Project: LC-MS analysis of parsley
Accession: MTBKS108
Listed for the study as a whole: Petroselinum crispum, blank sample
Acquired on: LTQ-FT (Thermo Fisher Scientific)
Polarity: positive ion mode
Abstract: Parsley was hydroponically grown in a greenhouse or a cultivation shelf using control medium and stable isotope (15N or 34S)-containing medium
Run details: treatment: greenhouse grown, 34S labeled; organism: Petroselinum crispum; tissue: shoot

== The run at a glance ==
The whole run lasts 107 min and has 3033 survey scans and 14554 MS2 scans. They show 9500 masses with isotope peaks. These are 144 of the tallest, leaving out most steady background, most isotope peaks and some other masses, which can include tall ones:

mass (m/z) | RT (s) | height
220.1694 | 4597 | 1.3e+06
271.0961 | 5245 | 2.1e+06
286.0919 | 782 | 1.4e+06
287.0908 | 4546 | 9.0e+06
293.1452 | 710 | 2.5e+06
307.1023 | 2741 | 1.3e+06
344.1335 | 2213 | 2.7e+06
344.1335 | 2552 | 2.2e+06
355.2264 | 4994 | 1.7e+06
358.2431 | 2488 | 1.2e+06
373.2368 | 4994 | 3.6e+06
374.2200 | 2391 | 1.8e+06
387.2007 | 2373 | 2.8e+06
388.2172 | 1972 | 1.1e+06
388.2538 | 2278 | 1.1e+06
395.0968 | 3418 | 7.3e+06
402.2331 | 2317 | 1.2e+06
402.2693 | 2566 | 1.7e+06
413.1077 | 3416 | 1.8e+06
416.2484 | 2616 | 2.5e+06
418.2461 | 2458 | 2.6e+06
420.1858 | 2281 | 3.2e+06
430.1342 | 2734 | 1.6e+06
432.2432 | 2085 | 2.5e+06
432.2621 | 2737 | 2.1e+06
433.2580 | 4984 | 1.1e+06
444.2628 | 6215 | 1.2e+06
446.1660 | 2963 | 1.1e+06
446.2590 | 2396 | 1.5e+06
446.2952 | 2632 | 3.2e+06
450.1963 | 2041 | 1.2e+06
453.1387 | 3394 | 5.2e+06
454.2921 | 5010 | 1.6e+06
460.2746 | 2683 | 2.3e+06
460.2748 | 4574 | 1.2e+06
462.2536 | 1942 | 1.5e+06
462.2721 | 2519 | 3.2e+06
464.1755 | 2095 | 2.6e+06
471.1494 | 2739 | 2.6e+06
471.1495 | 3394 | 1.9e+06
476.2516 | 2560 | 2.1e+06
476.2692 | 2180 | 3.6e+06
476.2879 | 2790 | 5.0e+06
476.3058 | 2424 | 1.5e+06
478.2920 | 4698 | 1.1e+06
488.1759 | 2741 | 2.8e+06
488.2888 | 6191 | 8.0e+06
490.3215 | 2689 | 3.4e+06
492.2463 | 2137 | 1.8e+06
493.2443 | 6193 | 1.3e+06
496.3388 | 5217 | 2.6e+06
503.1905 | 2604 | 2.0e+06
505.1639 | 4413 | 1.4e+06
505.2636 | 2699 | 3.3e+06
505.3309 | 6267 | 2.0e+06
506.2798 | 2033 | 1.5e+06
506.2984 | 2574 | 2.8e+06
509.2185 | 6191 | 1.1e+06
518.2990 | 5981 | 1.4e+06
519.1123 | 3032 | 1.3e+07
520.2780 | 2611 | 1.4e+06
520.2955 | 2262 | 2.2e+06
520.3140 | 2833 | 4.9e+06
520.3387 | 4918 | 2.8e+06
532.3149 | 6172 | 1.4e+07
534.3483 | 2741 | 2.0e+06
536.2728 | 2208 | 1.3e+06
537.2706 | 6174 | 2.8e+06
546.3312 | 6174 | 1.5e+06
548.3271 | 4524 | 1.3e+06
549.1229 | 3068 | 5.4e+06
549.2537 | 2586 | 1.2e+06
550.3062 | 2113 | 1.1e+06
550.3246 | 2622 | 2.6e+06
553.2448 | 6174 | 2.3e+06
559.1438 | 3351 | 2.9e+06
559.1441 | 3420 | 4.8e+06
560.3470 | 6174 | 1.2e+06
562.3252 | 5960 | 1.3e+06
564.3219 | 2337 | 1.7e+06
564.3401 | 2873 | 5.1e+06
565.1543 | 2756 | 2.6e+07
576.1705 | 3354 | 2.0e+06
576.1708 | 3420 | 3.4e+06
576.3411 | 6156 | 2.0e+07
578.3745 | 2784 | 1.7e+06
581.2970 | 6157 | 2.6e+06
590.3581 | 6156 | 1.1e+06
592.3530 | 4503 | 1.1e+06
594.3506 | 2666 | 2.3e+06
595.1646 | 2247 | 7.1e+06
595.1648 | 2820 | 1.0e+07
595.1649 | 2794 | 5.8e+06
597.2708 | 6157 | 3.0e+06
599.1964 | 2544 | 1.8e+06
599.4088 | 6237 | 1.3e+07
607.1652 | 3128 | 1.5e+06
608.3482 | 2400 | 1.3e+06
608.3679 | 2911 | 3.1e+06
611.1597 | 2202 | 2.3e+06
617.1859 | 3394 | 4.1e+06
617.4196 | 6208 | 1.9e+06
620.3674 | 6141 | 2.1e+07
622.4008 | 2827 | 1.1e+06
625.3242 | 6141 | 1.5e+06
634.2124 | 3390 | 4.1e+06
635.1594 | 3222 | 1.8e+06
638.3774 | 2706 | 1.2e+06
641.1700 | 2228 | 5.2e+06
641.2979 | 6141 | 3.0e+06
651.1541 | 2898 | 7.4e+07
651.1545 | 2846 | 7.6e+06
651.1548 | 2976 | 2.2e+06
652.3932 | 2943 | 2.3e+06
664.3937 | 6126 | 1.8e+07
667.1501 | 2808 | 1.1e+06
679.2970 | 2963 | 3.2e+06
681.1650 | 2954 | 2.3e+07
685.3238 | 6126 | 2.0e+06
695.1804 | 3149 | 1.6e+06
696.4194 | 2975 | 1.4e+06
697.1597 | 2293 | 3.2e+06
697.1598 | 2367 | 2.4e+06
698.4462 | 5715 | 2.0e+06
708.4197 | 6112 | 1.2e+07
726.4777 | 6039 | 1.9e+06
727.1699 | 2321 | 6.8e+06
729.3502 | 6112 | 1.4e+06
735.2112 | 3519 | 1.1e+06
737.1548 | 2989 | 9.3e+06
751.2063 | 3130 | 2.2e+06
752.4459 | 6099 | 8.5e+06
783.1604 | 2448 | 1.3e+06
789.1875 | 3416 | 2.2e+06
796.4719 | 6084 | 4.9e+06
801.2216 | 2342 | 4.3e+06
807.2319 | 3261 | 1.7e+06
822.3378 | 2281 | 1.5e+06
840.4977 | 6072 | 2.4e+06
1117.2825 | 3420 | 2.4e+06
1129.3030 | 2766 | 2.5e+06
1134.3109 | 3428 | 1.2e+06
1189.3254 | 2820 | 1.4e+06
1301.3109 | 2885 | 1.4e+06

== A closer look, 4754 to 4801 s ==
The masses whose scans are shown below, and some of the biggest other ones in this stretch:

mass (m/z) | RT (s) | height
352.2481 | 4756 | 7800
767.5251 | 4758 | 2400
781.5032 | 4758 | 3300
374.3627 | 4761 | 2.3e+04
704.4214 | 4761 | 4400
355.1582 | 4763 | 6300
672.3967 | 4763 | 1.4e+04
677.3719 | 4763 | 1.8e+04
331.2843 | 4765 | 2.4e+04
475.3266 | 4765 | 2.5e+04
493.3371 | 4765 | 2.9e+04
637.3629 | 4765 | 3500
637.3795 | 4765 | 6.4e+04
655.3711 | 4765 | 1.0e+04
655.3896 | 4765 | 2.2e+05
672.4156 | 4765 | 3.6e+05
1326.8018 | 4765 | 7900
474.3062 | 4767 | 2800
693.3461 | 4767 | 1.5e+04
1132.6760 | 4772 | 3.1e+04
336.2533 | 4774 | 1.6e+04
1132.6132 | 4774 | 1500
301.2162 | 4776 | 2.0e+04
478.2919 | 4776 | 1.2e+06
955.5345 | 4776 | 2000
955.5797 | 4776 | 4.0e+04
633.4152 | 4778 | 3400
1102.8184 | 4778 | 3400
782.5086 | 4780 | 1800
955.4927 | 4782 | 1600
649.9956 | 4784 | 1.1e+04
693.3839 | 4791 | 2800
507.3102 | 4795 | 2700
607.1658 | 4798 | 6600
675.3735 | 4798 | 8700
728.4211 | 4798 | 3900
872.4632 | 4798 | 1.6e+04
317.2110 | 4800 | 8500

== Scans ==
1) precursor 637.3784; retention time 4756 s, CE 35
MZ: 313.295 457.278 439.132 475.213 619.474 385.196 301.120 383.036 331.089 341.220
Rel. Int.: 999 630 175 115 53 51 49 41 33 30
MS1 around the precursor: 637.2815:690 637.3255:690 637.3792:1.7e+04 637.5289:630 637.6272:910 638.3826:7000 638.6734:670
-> Tentative composition C31H57O13+. A better scan would help confirm this. Much of the strong signal is not assigned to this ion.

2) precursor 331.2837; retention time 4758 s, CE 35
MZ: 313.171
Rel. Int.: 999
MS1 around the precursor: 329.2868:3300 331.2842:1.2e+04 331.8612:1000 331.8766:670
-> Tentative composition C19H39O4+. A better scan would help confirm this. Much of the strong signal is not assigned to this ion.

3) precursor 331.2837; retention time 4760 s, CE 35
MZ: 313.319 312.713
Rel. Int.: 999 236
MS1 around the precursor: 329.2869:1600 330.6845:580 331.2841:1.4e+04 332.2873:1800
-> Tentative composition C19H39O4+. A better scan would help confirm this. Much of the strong signal is not assigned to this ion.

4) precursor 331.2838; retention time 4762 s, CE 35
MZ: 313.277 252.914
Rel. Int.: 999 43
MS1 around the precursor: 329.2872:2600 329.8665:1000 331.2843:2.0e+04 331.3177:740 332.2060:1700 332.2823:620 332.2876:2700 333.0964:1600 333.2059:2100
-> Tentative composition C19H39O4+.

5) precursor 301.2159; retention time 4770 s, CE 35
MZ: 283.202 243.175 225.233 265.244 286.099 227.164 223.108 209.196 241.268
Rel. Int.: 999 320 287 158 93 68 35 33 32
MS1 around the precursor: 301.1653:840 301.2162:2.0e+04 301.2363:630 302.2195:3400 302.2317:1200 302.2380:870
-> Tentative composition C20H29O2+.

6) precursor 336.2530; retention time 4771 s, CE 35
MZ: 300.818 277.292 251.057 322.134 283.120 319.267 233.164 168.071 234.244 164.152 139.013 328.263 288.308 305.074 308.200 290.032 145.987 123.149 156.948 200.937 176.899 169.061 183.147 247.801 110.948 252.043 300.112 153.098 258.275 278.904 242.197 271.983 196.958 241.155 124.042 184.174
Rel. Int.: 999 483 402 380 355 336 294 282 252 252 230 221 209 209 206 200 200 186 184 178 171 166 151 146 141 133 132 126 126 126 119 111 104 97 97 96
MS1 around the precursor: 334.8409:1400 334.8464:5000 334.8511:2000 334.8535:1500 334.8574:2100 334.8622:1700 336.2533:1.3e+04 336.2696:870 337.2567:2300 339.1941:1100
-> Tentative composition C20H34NO3+. Much of the strong signal is not assigned to this ion.

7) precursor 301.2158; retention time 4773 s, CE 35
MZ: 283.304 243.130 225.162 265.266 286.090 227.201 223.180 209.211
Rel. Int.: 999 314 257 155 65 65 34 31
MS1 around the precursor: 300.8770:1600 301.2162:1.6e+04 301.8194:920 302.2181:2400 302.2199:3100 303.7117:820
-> Tentative composition C20H29O2+. A better scan would help confirm this. Much of the strong signal is not assigned to this ion.

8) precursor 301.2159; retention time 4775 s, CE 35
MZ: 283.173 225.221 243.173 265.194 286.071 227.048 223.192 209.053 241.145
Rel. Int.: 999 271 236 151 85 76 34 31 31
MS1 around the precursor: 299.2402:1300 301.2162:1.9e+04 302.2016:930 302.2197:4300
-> Tentative composition C20H29O2+. A better scan would help confirm this. Much of the strong signal is not assigned to this ion.

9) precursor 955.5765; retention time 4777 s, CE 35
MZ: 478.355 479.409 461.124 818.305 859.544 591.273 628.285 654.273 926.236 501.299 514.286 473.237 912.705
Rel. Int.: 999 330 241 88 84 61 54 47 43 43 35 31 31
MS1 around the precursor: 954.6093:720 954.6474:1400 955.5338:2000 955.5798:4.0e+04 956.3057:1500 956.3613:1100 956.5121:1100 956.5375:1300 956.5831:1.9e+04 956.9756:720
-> Tentatively the lipid LPE 18:2 (C23H44NO7P, [2M+H]+). Another ion of the same compound would help confirm this.
Annotated peaks: 628.285 C23H52NO14P2+; 479.409 C30H55O4+

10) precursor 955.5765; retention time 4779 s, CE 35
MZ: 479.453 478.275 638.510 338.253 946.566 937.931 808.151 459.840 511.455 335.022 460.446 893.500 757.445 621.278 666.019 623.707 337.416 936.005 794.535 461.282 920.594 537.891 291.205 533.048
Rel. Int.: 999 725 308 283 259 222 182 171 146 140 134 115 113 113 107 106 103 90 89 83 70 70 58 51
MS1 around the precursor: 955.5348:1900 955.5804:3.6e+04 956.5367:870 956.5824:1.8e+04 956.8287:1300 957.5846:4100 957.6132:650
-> Tentative composition C46H89N2O14P2+. Another ion of the same compound would help confirm this.

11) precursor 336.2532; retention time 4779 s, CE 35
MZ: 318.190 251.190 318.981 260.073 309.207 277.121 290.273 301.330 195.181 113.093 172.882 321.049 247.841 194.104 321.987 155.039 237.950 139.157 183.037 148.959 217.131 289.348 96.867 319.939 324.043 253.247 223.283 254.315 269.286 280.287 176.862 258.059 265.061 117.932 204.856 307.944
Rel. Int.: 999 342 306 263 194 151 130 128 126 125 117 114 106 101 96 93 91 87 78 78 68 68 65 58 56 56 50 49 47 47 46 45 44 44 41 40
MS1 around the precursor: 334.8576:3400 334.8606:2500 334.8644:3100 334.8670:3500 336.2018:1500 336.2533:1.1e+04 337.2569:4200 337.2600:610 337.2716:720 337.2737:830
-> Tentative composition C20H34NO3+. Much of the strong signal is not assigned to this ion.

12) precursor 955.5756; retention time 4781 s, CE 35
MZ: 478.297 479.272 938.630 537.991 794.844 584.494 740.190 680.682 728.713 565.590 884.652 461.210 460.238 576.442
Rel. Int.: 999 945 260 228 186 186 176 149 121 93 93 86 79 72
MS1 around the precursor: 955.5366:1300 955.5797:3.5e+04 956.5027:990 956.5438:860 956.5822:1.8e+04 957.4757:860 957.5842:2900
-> Tentatively the lipid LPE 18:2 (C23H44NO7P, [2M+H]+). Another ion of the same compound would help confirm this.
Annotated peaks: 565.590 C38H77O2+; 478.297 C30H40NO4+

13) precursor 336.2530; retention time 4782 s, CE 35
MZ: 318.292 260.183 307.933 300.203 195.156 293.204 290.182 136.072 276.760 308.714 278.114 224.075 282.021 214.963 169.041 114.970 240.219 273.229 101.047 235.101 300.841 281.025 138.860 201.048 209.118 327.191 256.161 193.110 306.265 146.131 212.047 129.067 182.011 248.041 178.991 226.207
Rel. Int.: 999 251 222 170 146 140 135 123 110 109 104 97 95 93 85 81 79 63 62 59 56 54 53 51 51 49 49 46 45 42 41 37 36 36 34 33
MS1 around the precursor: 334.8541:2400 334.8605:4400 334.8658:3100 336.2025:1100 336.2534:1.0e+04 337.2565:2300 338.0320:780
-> Tentative composition C20H34NO3+. Much of the strong signal is not assigned to this ion.

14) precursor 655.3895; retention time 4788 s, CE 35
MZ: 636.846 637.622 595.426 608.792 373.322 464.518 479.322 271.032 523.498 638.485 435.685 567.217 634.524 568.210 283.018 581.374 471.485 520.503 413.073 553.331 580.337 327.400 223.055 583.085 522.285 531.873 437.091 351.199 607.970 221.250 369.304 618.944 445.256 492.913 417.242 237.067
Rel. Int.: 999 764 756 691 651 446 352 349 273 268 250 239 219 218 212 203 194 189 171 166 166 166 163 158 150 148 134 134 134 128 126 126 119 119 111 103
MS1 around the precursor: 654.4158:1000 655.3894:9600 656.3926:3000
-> Tentative composition C31H59O14+. Another ion of the same compound would help confirm this. Much of the strong signal is not assigned to this ion.

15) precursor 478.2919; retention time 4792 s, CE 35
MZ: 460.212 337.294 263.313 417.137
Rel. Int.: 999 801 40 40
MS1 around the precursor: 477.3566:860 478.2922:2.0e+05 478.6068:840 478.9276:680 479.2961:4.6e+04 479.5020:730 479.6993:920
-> This mass peaks at the same time as that of scan 9, and the two masses fit one molecule, C23H44NO7P, as [2M+H]+ there and [M+H]+ here. The ion is then C23H45NO7P+.

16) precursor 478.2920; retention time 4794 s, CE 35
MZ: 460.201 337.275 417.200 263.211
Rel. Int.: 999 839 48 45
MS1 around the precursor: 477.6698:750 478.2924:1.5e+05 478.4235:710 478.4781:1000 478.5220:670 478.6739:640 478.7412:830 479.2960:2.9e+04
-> This mass peaks at the same time as that of scan 9, and the two masses fit one molecule, C23H44NO7P, as [2M+H]+ there and [M+H]+ here. Fragments are those of a lysophosphatidylethanolamine. Mass fits LPE 18:2, C23H44NO7P, as [M+H]+. The chain is known only by its carbons and double bonds.
Annotated peaks: 337.275 C21H37O3+

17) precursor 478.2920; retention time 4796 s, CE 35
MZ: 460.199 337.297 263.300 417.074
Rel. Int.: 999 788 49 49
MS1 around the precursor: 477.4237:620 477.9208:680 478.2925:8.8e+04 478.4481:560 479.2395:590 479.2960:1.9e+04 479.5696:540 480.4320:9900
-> This mass peaks at the same time as that of scan 9, and the two masses fit one molecule, C23H44NO7P, as [2M+H]+ there and [M+H]+ here. That would make the ion C23H45NO7P+.

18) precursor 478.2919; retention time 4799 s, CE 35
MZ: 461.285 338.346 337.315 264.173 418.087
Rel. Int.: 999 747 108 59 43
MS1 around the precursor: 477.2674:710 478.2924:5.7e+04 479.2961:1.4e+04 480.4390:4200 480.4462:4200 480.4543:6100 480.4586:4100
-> This mass peaks at the same time as that of scan 9, and the two masses fit one molecule, C23H44NO7P, as [2M+H]+ there and [M+H]+ here. The ion is then C23H45NO7P+.

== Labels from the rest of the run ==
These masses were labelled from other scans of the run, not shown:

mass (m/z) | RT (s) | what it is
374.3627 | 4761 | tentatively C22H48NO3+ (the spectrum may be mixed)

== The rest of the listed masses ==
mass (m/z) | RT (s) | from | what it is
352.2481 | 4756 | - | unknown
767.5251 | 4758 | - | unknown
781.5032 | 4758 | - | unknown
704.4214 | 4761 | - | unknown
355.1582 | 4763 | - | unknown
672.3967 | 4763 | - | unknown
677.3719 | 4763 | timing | probably [M+Na]+ of the molecule that gives 655.3896 (tentatively C31H58O14)
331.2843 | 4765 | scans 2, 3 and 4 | tentatively C19H39O4+ (the spectrum may be mixed)
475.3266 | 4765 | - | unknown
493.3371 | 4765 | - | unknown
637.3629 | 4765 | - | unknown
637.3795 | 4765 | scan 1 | tentatively C31H57O13+ (the spectrum may be mixed)
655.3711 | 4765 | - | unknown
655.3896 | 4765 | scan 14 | tentatively C31H59O14+ (the spectrum may be mixed), which with 677.3719, 672.4156, 693.3461 and 1326.8018 fits [M+H]+ of C31H58O14
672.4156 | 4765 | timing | probably [M+NH4]+ of the molecule that gives 655.3896 (tentatively C31H58O14)
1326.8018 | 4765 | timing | probably [2M+NH4]+ of the molecule that gives 655.3896 (tentatively C31H58O14)
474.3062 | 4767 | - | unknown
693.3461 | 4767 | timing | probably [M+K]+ of the molecule that gives 655.3896 (tentatively C31H58O14)
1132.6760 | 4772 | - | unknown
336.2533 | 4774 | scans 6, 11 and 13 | tentatively C20H34NO3+ (the spectrum may be mixed)
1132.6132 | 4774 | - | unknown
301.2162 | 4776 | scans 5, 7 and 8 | tentatively C20H29O2+
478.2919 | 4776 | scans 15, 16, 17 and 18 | LPE 18:2, C23H44NO7P [M+H]+
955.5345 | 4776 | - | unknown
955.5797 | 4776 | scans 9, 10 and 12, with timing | probably [2M+H]+ of the molecule that gives 478.2919 (LPE 18:2)
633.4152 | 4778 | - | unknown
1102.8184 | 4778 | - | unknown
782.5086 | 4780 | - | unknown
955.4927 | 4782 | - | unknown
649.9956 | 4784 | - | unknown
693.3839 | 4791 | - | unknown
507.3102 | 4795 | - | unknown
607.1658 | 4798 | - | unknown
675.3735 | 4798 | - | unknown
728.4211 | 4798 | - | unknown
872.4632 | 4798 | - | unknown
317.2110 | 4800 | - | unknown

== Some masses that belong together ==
- At 4765 s, 5 masses probably come from one molecule, C31H58O14: 655.3896 [M+H]+, 677.3719 [M+Na]+, 672.4156 [M+NH4]+, 693.3461 [M+K]+ and 1326.8018 [2M+NH4]+.
- At 4776 s, 2 masses probably come from one molecule, LPE 18:2 (C23H44NO7P): 478.2919 [M+H]+ and 955.5797 [2M+H]+.